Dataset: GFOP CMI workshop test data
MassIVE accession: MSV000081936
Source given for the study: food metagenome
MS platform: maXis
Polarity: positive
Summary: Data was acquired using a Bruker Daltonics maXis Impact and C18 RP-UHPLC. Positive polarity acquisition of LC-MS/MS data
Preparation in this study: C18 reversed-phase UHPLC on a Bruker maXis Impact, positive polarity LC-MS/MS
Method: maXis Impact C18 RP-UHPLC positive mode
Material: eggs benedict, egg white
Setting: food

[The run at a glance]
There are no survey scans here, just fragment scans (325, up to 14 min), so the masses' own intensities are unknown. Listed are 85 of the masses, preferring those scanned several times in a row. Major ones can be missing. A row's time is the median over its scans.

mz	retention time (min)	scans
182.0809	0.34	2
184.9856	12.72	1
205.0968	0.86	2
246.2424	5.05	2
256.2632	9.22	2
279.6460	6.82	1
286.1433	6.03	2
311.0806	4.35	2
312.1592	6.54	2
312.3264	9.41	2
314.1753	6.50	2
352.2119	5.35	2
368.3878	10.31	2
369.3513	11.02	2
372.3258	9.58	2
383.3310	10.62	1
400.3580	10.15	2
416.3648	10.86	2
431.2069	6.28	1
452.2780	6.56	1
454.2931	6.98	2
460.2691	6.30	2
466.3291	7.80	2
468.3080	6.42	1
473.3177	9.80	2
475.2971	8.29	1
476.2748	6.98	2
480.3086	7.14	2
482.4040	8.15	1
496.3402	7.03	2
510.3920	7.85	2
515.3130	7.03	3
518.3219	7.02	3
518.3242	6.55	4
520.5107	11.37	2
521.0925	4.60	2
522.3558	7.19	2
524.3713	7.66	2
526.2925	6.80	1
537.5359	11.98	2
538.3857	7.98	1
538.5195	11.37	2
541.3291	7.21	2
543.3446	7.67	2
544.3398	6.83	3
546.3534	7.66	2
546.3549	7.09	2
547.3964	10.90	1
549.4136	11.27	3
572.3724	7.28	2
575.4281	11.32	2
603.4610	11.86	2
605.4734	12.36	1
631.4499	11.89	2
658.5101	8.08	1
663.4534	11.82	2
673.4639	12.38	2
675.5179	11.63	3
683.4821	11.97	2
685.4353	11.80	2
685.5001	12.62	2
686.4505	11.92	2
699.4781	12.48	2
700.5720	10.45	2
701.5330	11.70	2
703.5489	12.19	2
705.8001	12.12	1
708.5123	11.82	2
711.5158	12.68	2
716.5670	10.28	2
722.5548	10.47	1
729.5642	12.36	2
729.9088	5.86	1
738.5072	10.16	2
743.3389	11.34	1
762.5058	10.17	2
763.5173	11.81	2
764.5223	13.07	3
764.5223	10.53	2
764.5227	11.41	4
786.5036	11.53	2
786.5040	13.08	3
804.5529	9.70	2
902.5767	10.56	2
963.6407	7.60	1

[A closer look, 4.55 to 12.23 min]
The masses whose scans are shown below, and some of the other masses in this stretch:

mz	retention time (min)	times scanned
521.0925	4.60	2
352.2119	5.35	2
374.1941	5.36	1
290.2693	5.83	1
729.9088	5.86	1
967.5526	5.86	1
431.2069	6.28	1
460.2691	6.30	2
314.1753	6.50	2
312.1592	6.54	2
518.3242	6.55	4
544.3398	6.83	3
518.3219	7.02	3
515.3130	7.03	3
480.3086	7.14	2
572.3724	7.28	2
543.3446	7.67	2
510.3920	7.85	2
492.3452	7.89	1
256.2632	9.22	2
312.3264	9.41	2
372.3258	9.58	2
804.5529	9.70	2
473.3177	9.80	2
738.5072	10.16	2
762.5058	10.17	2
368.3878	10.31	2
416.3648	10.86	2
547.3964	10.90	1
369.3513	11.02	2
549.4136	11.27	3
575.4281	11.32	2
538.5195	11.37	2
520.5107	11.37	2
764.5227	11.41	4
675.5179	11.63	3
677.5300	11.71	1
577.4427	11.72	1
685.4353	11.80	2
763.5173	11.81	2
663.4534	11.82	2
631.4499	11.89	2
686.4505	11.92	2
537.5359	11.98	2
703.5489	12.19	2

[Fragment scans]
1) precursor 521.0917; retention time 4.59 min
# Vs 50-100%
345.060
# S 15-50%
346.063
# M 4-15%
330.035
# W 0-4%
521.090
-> [M+H]+ of C23H20O14; a weak lead is COc1c(-c2ccc(OC3OC(C(=O)O)C(O)C(O)C3O)c(O)c2)oc2cc3c(c(O)c2c1=O)OCO3 or something close to it. (p = 0.51). Likely class: Flavonoids.
Peak formulas, by exact mass:
- 330.035 C16H10O8+•
- 345.060 C17H13O8+
- 521.090 precursor
Ranked candidates for C23H20O14 [M+H]+:
- COc1c(-c2ccc(OC3OC(C(=O)O)C(O)C(O)C3O)c(O)c2)oc2cc3c(c(O)c2c1=O)OCO3 24%
- other 76%

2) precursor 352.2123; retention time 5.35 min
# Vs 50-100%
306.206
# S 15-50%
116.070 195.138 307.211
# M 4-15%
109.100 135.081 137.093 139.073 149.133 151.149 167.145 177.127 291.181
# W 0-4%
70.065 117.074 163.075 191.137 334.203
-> Likely formula C19H29NO5 ([M+H]+, ion C19H30NO5+). (p = 0.89). Likely class: Carboxylic acids and derivatives.
Peak formulas, by exact mass:
- 109.100 C8H13+
- 116.070 C5H10NO2+
- 177.127 C12H17O+
- 195.138 C12H19O2+
- 306.206 C18H28NO3+

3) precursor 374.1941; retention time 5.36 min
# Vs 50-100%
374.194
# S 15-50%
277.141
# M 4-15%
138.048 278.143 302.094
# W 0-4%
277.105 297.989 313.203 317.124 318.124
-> Elutes with scan 2, and the two masses fit one molecule, C19H29NO5, as [M+H]+ there and [M+Na]+ here. The ion is then C19H29NNaO5+.
Peak formulas, by exact mass:
- 317.124 C15H20NNaO5+•
- 374.194 precursor

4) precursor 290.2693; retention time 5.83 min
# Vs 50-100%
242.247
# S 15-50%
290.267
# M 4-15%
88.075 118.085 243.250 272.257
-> Likely formula C16H35NO3 ([M+H]+, ion C16H36NO3+). (p = 0.81). Likely class: Organonitrogen compounds.
Peak formulas, by exact mass:
- 88.075 C4H10NO+
- 118.085 C5H12NO2+
- 242.247 C15H32NO+
- 272.257 C16H34NO2+
- 290.267 precursor
Ranked candidates for C16H35NO3 [M+H]+:
- N,N-bis(2-hydroxyethyl)dodecan-1-amine oxide, CCCCCCCCCCCC[N+]([O-])(CCO)CCO 46%
- other 54%

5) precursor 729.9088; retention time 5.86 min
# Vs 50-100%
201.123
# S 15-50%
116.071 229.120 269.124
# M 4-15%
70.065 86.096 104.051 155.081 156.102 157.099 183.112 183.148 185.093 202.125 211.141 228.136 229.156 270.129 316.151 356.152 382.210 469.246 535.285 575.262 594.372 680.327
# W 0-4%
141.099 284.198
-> Low-mass fragments fit 156.102 C8H14NO2+, 116.071 C5H10NO2+, 86.096 C5H12N+, 70.065 C4H8N+. No formula scored well. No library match.

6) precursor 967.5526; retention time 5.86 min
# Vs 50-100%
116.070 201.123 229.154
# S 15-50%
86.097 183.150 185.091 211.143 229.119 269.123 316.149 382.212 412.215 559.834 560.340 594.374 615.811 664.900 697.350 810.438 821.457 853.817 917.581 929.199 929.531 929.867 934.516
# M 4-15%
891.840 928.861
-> Low-mass fragments fit 116.070 C5H10NO2+, 86.097 C5H12N+. Commonly read as 86.097 (leucine or isoleucine immonium), though other structures fit. No formula scored well. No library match.

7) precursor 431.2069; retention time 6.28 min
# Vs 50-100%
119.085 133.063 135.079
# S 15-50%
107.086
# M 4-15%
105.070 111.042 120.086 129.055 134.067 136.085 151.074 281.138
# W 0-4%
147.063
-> Tentative composition C24H31O7+. (p = 0.58).
Peak formulas, by exact mass:
- 105.070 C8H9+
- 107.086 C8H11+
- 119.085 C9H11+
- 133.063 C9H9O+
- 135.079 C9H11O+
- 151.074 C9H11O2+
- 281.138 C15H21O5+

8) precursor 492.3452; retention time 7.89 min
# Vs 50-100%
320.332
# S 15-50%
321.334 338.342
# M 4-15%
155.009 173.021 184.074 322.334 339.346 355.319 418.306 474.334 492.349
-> Likely the lipid LPE O-20:2 (C25H50NO6P, [M+H]+). (p = 0.88).
Peak formulas, by exact mass:
- 155.009 C3H8O5P+
- 173.021 C3H10O6P+
- 184.074 C5H15NO4P+
- 320.332 C22H42N+
- 338.342 C22H44NO+
- 355.319 C22H43O3+
- 418.306 C22H45NO4P+
- 474.334 C25H49NO5P+

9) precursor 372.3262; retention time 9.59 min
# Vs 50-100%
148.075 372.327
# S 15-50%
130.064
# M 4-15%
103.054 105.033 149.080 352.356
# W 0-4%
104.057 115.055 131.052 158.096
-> Likely formula C25H41NO ([M+H]+, ion C25H42NO+). (p = 0.82).
Peak formulas, by exact mass:
- 103.054 C8H7+
- 105.033 C7H5O+
- 115.055 C9H7+
- 130.064 C9H8N+
- 148.075 C9H10NO+
- 372.327 precursor
Ranked candidates for C25H41NO [M+H]+:
- N-hexadecyl-3-phenylprop-2-enamide, CCCCCCCCCCCCCCCCNC(=O)C=Cc1ccccc1 21%
- CCCCCCCCCCCCCCCC[N+]([O-])=CC=Cc1ccccc1 (in silico) 15%
- other 64%

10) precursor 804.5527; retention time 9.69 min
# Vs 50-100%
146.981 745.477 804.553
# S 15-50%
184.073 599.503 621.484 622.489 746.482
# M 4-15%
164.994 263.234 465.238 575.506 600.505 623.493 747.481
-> Likely formula C44H80NO8P ([M+Na]+, ion C44H80NNaO8P+). (p = 0.83). Likely class: Glycerophospholipids.
Peak formulas, by exact mass:
- 146.981 C2H5NaO4P+
- 263.234 C16H32NaO+
- 599.503 C39H67O4+
- 622.489 C35H70NNaO4P+
- 745.477 C41H71NaO8P+
- 746.482 C41H72NaO8P+•
- 804.553 precursor

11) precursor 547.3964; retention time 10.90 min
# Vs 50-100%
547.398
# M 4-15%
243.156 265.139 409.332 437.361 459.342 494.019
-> Tentative composition C31H56NaO6+.
Peak formulas, by exact mass:
- 243.156 C11H24NaO4+
- 265.139 C13H22NaO4+
- 409.332 C25H45O4+
- 459.342 C27H48NaO4+
- 547.398 precursor

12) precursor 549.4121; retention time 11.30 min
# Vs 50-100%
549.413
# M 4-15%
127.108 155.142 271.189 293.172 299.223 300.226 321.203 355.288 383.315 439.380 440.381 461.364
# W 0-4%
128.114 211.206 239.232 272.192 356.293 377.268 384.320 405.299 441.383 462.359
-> Ion formula C31H58NaO6+; adduct and structure open. This scan alone may not settle the call.

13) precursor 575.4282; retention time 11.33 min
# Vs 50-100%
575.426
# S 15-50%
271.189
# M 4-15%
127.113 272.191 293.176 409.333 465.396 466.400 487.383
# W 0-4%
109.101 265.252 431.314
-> Ion formula C33H60NaO6+; adduct and structure open. This scan alone may not settle the call.

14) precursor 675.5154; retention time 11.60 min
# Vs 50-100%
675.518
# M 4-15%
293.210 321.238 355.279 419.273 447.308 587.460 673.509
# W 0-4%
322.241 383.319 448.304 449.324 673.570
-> Tentative composition C39H72NaO7+.
Peak formulas, by exact mass:
- 293.210 C18H29O3+
- 321.238 C18H34NaO3+
- 355.279 C19H40NaO4+
- 419.273 C23H40NaO5+
- 447.308 C25H44NaO5+
- 587.460 C35H64NaO5+
- 675.518 precursor

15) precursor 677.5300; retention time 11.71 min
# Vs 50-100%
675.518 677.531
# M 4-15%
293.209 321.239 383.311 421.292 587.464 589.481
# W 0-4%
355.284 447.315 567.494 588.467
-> Tentative composition C39H74NaO7+.

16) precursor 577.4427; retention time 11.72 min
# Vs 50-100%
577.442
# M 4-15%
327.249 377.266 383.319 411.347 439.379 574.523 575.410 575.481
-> Tentative composition C33H62NaO6+. (p = 0.54).
Peak formulas, by exact mass:
- 327.249 C17H36NaO4+
- 377.266 C21H38NaO4+
- 411.347 C25H47O4+
- 439.379 C27H51O4+
- 577.442 precursor

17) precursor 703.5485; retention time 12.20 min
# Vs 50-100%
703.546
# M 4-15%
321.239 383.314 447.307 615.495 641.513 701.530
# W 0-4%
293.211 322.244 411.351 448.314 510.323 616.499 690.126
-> Tentative composition C41H76NaO7+.
Peak formulas, by exact mass:
- 293.211 C18H29O3+
- 321.239 C18H34NaO3+
- 383.314 C23H43O4+
- 447.307 C25H44NaO5+
- 703.546 precursor

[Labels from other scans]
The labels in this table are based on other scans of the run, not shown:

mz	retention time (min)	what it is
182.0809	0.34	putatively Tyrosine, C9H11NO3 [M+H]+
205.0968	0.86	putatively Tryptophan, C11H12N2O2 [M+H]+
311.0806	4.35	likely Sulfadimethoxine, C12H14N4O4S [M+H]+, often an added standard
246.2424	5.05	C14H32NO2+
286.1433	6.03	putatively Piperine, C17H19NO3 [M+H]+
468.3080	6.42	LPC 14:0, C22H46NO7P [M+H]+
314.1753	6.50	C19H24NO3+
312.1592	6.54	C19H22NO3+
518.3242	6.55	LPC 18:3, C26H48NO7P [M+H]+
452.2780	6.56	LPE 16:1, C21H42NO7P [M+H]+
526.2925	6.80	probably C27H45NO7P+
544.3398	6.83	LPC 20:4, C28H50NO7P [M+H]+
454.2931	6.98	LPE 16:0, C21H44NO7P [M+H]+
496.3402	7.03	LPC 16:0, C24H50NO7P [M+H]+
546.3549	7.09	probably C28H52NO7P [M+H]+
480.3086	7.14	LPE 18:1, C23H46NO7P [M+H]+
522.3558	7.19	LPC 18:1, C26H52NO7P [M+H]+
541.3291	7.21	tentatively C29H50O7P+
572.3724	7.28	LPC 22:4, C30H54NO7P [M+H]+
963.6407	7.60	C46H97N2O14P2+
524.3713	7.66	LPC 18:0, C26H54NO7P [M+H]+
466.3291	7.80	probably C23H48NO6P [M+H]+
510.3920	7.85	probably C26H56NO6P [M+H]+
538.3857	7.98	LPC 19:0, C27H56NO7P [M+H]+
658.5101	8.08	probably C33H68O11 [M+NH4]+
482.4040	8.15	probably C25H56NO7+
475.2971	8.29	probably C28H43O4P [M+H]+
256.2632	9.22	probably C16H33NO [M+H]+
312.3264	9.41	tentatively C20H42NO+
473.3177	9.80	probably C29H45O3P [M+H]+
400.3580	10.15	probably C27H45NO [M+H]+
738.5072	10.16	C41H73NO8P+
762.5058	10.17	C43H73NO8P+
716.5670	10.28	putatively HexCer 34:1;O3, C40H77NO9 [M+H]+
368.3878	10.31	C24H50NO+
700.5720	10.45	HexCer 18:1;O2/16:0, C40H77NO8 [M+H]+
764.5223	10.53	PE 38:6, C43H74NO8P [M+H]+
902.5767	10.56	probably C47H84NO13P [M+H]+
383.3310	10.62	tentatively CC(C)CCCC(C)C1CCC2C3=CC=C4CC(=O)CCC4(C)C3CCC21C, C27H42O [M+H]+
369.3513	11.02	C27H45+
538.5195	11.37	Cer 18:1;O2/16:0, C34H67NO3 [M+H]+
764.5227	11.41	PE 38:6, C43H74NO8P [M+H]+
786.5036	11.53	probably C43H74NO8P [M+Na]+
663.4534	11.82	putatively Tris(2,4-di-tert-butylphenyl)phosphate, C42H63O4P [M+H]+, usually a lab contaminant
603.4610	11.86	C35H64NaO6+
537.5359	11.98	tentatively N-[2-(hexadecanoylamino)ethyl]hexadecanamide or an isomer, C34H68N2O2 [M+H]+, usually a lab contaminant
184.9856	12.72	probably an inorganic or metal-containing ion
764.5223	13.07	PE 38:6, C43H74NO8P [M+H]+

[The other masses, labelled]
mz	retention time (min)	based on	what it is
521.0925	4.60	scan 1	tentatively COc1c(-c2ccc(OC3OC(C(=O)O)C(O)C(O)C3O)c(O)c2)oc2cc3c(c(O)c2c1=O)OCO3 or an isomer, C23H20O14 [M+H]+
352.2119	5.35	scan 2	probably C19H29NO5 [M+H]+
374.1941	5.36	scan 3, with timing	probably [M+Na]+ of the molecule that gives 352.2119 (C19H29NO5)
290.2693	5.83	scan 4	probably C16H35NO3 [M+H]+
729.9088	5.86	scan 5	not assigned
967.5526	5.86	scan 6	not assigned
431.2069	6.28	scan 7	tentatively C24H31O7+
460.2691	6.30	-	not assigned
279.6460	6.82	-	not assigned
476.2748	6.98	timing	probably [M+Na]+ of the molecule that gives 454.2931 (LPE 16:0)
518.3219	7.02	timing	probably [M+Na]+ of the molecule that gives 496.3402 (LPC 16:0)
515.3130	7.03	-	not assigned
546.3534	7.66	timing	probably [M+Na]+ of the molecule that gives 524.3713 (LPC 18:0)
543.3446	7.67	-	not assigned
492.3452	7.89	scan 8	likely LPE O-20:2, C25H50NO6P [M+H]+
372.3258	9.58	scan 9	probably C25H41NO [M+H]+
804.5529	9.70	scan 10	probably C44H80NO8P [M+Na]+
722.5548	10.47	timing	probably [M+Na]+ of the molecule that gives 700.5720 (HexCer 18:1;O2/16:0)
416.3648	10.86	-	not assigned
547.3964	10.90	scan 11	tentatively C31H56NaO6+
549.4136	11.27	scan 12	probably C31H58NaO6+
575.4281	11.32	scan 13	probably C33H60NaO6+
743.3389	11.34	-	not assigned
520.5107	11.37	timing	probably [M+H-H2O]+ of the molecule that gives 538.5195 (Cer 18:1;O2/16:0)
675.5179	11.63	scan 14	tentatively C39H72NaO7+
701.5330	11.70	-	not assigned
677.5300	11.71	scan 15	tentatively C39H74NaO7+
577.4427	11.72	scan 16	tentatively C33H62NaO6+
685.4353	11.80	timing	probably [M+Na]+ of the molecule that gives 663.4534 (putatively Tris(2,4-di-tert-butylphenyl)phosphate), usually a lab contaminant
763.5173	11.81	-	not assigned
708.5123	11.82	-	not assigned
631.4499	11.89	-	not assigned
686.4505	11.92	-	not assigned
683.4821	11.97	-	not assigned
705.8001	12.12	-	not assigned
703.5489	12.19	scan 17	tentatively C41H76NaO7+
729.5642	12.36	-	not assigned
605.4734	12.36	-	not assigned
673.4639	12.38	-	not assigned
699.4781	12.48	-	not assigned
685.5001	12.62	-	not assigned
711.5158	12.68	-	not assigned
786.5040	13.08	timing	probably [M+Na]+ of the molecule that gives 764.5223 (PE 38:6)

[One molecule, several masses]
- At 5.35 min, 2 masses probably come from one molecule, C19H29NO5: 352.2119 [M+H]+ and 374.1941 [M+Na]+.
- At 6.98 min, 2 masses probably come from one molecule, LPE 16:0 (C21H44NO7P): 454.2931 [M+H]+ and 476.2748 [M+Na]+.
- At 7.03 min, 2 masses probably come from one molecule, LPC 16:0 (C24H50NO7P): 496.3402 [M+H]+ and 518.3219 [M+Na]+.
- At 7.66 min, 2 masses probably come from one molecule, LPC 18:0 (C26H54NO7P): 524.3713 [M+H]+ and 546.3534 [M+Na]+.
- At 10.45 min, 2 masses probably come from one molecule, HexCer 18:1;O2/16:0 (C40H77NO8): 700.5720 [M+H]+ and 722.5548 [M+Na]+.
- At 11.37 min, 2 masses probably come from one molecule, Cer 18:1;O2/16:0 (C34H67NO3): 538.5195 [M+H]+ and 520.5107 [M+H-H2O]+.
- At 11.82 min, 2 masses probably come from one molecule, putatively Tris(2,4-di-tert-butylphenyl)phosphate (C42H63O4P), usually a lab contaminant: 663.4534 [M+H]+ and 685.4353 [M+Na]+.
- At 13.07 min, 2 masses probably come from one molecule, PE 38:6 (C43H74NO8P): 764.5223 [M+H]+ and 786.5040 [M+Na]+.